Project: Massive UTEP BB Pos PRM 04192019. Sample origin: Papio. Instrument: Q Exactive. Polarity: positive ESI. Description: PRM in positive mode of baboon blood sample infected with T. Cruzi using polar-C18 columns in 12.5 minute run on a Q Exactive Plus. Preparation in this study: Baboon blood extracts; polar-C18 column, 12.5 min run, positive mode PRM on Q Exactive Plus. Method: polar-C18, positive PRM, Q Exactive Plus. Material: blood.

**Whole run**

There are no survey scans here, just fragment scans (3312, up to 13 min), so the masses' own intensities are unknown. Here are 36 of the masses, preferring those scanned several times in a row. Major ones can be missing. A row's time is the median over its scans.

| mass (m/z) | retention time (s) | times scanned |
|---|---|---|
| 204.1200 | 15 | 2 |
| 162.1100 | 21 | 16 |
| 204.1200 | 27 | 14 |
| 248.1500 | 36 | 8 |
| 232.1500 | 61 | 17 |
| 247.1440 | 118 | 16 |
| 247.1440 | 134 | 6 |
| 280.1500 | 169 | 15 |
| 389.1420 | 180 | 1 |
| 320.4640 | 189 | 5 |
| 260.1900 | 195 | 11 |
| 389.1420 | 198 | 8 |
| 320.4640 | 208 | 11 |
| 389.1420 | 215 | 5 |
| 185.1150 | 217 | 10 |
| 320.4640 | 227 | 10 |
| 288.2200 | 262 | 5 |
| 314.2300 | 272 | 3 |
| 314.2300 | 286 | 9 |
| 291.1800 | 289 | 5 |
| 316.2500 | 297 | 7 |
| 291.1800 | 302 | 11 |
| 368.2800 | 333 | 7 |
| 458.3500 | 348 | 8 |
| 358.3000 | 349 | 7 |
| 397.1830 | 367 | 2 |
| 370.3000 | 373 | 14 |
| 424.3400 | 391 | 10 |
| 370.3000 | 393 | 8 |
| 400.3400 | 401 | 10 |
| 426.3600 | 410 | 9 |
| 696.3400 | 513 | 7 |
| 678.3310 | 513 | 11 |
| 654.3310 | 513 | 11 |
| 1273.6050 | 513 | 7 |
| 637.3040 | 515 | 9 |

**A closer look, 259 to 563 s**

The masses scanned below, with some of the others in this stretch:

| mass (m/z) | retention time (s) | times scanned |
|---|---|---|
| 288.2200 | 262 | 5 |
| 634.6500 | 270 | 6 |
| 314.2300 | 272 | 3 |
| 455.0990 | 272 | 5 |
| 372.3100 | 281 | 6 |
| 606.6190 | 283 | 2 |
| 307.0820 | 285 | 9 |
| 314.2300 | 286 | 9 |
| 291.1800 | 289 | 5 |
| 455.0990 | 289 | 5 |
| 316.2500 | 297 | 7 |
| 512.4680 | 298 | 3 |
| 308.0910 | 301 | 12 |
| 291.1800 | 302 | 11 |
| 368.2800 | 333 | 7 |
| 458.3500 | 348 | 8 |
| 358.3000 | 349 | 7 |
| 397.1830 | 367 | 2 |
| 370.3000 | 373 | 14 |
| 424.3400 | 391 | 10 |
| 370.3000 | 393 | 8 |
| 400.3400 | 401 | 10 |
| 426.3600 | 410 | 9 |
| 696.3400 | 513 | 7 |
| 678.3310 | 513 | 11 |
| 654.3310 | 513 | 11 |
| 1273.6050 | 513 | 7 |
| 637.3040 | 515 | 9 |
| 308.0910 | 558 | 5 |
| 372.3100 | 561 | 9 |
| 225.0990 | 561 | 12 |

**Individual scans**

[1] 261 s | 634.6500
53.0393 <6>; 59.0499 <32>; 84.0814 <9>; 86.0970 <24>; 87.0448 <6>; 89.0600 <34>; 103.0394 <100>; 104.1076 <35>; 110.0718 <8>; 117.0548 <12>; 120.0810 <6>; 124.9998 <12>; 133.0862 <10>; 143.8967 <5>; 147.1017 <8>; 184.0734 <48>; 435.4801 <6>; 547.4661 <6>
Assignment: Small ions: 120.0810 C8H10N+, 117.0548 C5H9O3+, 104.1076 C5H14NO+, 103.0394 C4H7O3+, 89.0600 C4H9O2+, 87.0448 C4H7O2+, 86.0970 C5H12N+, 84.0814 C5H10N+, 59.0499 C3H7O+, 53.0393 C4H5+. Commonly read as 104.1076 (choline), 89.0600 (polyethylene glycol unit), though other structures fit.

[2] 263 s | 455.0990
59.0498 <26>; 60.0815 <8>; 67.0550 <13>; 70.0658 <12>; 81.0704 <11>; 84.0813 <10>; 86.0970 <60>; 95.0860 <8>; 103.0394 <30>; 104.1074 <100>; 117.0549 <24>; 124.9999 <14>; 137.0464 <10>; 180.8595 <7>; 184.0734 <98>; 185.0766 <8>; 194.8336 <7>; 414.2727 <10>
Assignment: Small ions: 117.0549 C5H9O3+, 104.1074 C5H14NO+, 103.0394 C4H7O3+, 95.0860 C7H11+, 86.0970 C5H12N+, 84.0813 C5H10N+, 81.0704 C6H9+, 70.0658 C4H8N+, 67.0550 C5H7+, 60.0815 C3H10N+, 59.0498 C3H7O+. Commonly read as 104.1074 (choline), though other structures fit.

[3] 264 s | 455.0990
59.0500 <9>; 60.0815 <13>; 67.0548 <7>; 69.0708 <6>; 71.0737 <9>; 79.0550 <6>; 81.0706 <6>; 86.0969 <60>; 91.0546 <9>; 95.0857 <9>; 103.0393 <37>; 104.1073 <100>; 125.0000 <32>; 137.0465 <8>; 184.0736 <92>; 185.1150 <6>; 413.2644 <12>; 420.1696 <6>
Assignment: Small ions: 104.1073 C5H14NO+, 103.0393 C4H7O3+, 95.0857 C7H11+, 91.0546 C7H7+, 86.0969 C5H12N+, 81.0706 C6H9+, 79.0550 C6H7+, 69.0708 C5H9+, 67.0548 C5H7+, 60.0815 C3H10N+, 59.0500 C3H7O+. Commonly read as 104.1073 (choline), though other structures fit.

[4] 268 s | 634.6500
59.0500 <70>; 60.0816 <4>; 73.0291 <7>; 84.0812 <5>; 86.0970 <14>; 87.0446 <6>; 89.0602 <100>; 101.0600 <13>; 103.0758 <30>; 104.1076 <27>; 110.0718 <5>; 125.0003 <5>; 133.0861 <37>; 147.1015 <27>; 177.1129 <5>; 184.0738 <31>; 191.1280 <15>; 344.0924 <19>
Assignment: Small ions: 104.1076 C5H14NO+, 89.0602 C4H9O2+, 87.0446 C4H7O2+, 86.0970 C5H12N+, 84.0812 C5H10N+, 73.0291 C3H5O2+, 59.0500 C3H7O+. Commonly read as 104.1076 (choline), 89.0602 (polyethylene glycol unit), though other structures fit.

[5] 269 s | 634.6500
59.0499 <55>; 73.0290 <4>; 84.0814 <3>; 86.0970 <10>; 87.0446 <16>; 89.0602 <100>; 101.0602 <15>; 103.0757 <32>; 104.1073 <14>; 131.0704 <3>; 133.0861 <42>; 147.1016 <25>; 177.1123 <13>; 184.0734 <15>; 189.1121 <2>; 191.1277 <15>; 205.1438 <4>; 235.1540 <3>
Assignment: Small ions: 104.1073 C5H14NO+, 89.0602 C4H9O2+, 87.0446 C4H7O2+, 86.0970 C5H12N+, 59.0499 C3H7O+. Commonly read as 89.0602 (polyethylene glycol unit), though other structures fit.

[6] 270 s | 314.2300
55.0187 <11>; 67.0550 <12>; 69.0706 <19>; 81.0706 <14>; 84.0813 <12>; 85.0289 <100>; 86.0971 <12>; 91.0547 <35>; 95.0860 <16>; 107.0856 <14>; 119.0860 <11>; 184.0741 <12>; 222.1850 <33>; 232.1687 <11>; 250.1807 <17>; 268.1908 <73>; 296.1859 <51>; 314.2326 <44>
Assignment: Ion formula probably C17H32NO4+. This scan alone may not settle the call. Confidence 0.76.
Peaks: 314.2326 = precursor; 268.1908 = C15H26NO3+ (C2H6O lost); 250.1807 = C15H24NO2+; 232.1687 = C15H22NO+; 222.1850 = C14H24NO+ (C3H8O3 lost); 119.0860 = C9H11+; 107.0856 = C8H11+; 95.0860 = C7H11+; 91.0547 = C7H7+; 86.0971 = C5H12N+; 85.0289 = C4H5O2+; 84.0813 = C5H10N+; 81.0706 = C6H9+; 69.0706 = C5H9+; 67.0550 = C5H7+; 55.0187 = C3H3O+

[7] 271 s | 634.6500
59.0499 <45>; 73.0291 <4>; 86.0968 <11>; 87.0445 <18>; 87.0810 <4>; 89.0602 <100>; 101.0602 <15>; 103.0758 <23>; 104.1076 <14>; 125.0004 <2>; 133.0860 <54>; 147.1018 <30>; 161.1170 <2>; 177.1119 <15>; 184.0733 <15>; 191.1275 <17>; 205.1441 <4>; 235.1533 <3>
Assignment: Small ions: 104.1076 C5H14NO+, 89.0602 C4H9O2+, 87.0445 C4H7O2+, 86.0968 C5H12N+, 59.0499 C3H7O+. Commonly read as 89.0602 (polyethylene glycol unit), though other structures fit.

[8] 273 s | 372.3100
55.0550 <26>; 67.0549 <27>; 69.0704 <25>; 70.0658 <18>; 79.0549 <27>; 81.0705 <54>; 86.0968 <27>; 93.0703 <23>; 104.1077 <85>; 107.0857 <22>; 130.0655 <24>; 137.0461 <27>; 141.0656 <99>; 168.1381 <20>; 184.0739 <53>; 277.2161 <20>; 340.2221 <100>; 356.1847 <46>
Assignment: Small ions: 130.0655 C9H8N+, 107.0857 C8H11+, 104.1077 C5H14NO+, 93.0703 C7H9+, 86.0968 C5H12N+, 81.0705 C6H9+, 79.0549 C6H7+, 70.0658 C4H8N+, 69.0704 C5H9+, 67.0549 C5H7+, 55.0550 C4H7+. Commonly read as 130.0655 (indole methylene), 104.1077 (choline), 70.0658 (proline immonium), though other structures fit.

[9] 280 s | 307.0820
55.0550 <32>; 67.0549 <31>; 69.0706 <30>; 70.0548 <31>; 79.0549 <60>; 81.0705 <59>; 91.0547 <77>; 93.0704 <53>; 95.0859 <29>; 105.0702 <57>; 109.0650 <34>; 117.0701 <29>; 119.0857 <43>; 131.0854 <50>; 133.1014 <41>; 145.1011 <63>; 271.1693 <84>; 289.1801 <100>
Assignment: Small ions: 133.1014 C10H13+, 119.0857 C9H11+, 117.0701 C9H9+, 105.0702 C8H9+, 95.0859 C7H11+, 93.0704 C7H9+, 91.0547 C7H7+, 81.0705 C6H9+, 79.0549 C6H7+, 69.0706 C5H9+, 67.0549 C5H7+, 55.0550 C4H7+. Commonly read as 91.0547 (benzyl or tropylium), though other structures fit.

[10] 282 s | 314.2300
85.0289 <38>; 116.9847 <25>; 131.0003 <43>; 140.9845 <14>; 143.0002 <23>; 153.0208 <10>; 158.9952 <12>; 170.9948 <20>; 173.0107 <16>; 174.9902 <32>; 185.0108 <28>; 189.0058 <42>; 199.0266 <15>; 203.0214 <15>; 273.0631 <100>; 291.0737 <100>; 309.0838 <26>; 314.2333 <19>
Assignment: Ion formula probably C17H32NO4+. This scan alone may not settle the call. Some main peaks are unassigned, so the spectrum may be mixed.

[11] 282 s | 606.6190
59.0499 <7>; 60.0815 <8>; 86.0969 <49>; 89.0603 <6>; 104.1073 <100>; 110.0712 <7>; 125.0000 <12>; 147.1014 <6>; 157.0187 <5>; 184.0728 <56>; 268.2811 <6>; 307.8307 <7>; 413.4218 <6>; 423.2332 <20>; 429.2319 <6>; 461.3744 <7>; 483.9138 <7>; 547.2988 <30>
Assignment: Small ions: 104.1073 C5H14NO+, 89.0603 C4H9O2+, 86.0969 C5H12N+, 60.0815 C3H10N+, 59.0499 C3H7O+. Commonly read as 104.1073 (choline), though other structures fit.

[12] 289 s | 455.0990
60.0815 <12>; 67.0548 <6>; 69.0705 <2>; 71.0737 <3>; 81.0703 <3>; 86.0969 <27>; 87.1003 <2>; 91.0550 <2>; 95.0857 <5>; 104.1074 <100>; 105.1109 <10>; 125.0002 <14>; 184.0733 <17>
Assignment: Small ions: 104.1074 C5H14NO+, 86.0969 C5H12N+, 67.0548 C5H7+, 60.0815 C3H10N+. Commonly read as 104.1074 (choline), though other structures fit.

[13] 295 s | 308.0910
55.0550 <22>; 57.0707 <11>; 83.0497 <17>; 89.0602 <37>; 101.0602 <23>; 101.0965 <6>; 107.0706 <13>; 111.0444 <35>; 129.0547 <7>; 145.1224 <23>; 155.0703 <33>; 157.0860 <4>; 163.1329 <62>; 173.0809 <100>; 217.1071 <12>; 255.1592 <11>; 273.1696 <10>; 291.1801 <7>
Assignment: Small ions: 107.0706 C4H11O3+, 89.0602 C4H9O2+, 57.0707 C4H9+, 55.0550 C4H7+. Commonly read as 89.0602 (polyethylene glycol unit), though other structures fit. Candidate ion formulas, none certain: C10H18N3O6S+, score 0.13.

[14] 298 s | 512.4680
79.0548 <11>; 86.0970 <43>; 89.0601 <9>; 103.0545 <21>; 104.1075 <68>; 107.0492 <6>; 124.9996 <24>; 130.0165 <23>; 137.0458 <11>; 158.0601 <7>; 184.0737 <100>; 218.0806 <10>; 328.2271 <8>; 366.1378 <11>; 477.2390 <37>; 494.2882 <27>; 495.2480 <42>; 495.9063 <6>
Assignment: Small ions: 104.1075 C5H14NO+, 103.0545 C8H7+, 89.0601 C4H9O2+, 86.0970 C5H12N+, 79.0548 C6H7+. Commonly read as 104.1075 (choline), though other structures fit.

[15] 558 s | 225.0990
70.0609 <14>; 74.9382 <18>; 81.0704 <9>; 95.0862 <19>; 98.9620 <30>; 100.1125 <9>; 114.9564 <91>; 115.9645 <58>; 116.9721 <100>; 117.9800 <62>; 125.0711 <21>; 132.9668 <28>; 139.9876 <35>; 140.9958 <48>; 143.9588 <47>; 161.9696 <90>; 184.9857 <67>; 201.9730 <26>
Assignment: Reads as inorganic or metal-containing ion. This scan alone may not settle the call. Confidence 0.78.

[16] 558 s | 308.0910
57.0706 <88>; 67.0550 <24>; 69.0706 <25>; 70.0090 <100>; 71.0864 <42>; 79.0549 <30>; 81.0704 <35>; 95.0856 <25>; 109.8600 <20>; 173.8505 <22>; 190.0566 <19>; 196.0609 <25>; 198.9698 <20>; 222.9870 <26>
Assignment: Ion formula probably C18H14NO4+. This scan alone may not settle the call.

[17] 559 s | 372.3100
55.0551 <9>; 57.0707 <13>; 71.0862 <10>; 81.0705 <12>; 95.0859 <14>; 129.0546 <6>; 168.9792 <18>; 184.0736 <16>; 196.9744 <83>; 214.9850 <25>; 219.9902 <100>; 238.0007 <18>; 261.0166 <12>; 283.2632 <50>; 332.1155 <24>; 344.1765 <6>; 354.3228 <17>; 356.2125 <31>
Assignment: Ion formula probably C21H42NO4+. This scan alone may not settle the call. Some main peaks are unassigned, so the spectrum may be mixed.

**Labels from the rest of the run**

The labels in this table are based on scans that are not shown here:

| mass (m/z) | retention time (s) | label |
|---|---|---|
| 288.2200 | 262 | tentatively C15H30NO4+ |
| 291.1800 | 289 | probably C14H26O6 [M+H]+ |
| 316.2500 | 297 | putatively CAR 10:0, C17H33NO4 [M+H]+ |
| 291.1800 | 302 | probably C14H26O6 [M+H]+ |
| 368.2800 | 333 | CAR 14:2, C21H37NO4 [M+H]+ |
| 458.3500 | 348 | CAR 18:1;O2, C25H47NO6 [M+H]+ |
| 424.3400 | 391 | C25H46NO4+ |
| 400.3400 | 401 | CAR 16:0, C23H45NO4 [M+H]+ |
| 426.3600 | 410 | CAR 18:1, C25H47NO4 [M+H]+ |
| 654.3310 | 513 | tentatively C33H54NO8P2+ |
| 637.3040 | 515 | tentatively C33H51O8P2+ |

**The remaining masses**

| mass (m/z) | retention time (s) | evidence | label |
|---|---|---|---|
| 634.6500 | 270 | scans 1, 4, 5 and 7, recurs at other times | unlabelled (perhaps background, or a peak's tail) |
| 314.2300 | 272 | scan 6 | tentatively C17H32NO4+ |
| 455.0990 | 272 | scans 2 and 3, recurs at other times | unlabelled (perhaps background, or a peak's tail) |
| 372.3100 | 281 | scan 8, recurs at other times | unlabelled (perhaps background, or a peak's tail) |
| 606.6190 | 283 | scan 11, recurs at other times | unlabelled (perhaps background, or a peak's tail) |
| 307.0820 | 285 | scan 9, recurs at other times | unlabelled (perhaps background, or a peak's tail) |
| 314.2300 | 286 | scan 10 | tentatively C17H32NO4+ (the spectrum may be mixed) |
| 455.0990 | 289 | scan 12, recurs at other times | unlabelled (perhaps background, or a peak's tail) |
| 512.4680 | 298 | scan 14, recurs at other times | unlabelled (perhaps background, or a peak's tail) |
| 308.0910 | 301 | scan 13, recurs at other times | unlabelled (perhaps background, or a peak's tail) |
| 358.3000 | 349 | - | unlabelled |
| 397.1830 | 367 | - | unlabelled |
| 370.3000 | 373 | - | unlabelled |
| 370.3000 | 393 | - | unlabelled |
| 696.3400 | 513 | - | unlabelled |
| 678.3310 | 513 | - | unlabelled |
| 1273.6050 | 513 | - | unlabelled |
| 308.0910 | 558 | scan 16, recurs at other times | tentatively C18H14NO4+ (perhaps background, or a peak's tail) |
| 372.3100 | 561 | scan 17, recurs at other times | tentatively C21H42NO4+ (the spectrum may be mixed) (perhaps background, or a peak's tail) |
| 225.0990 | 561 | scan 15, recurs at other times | probably an inorganic or metal-containing ion (perhaps background, or a peak's tail) |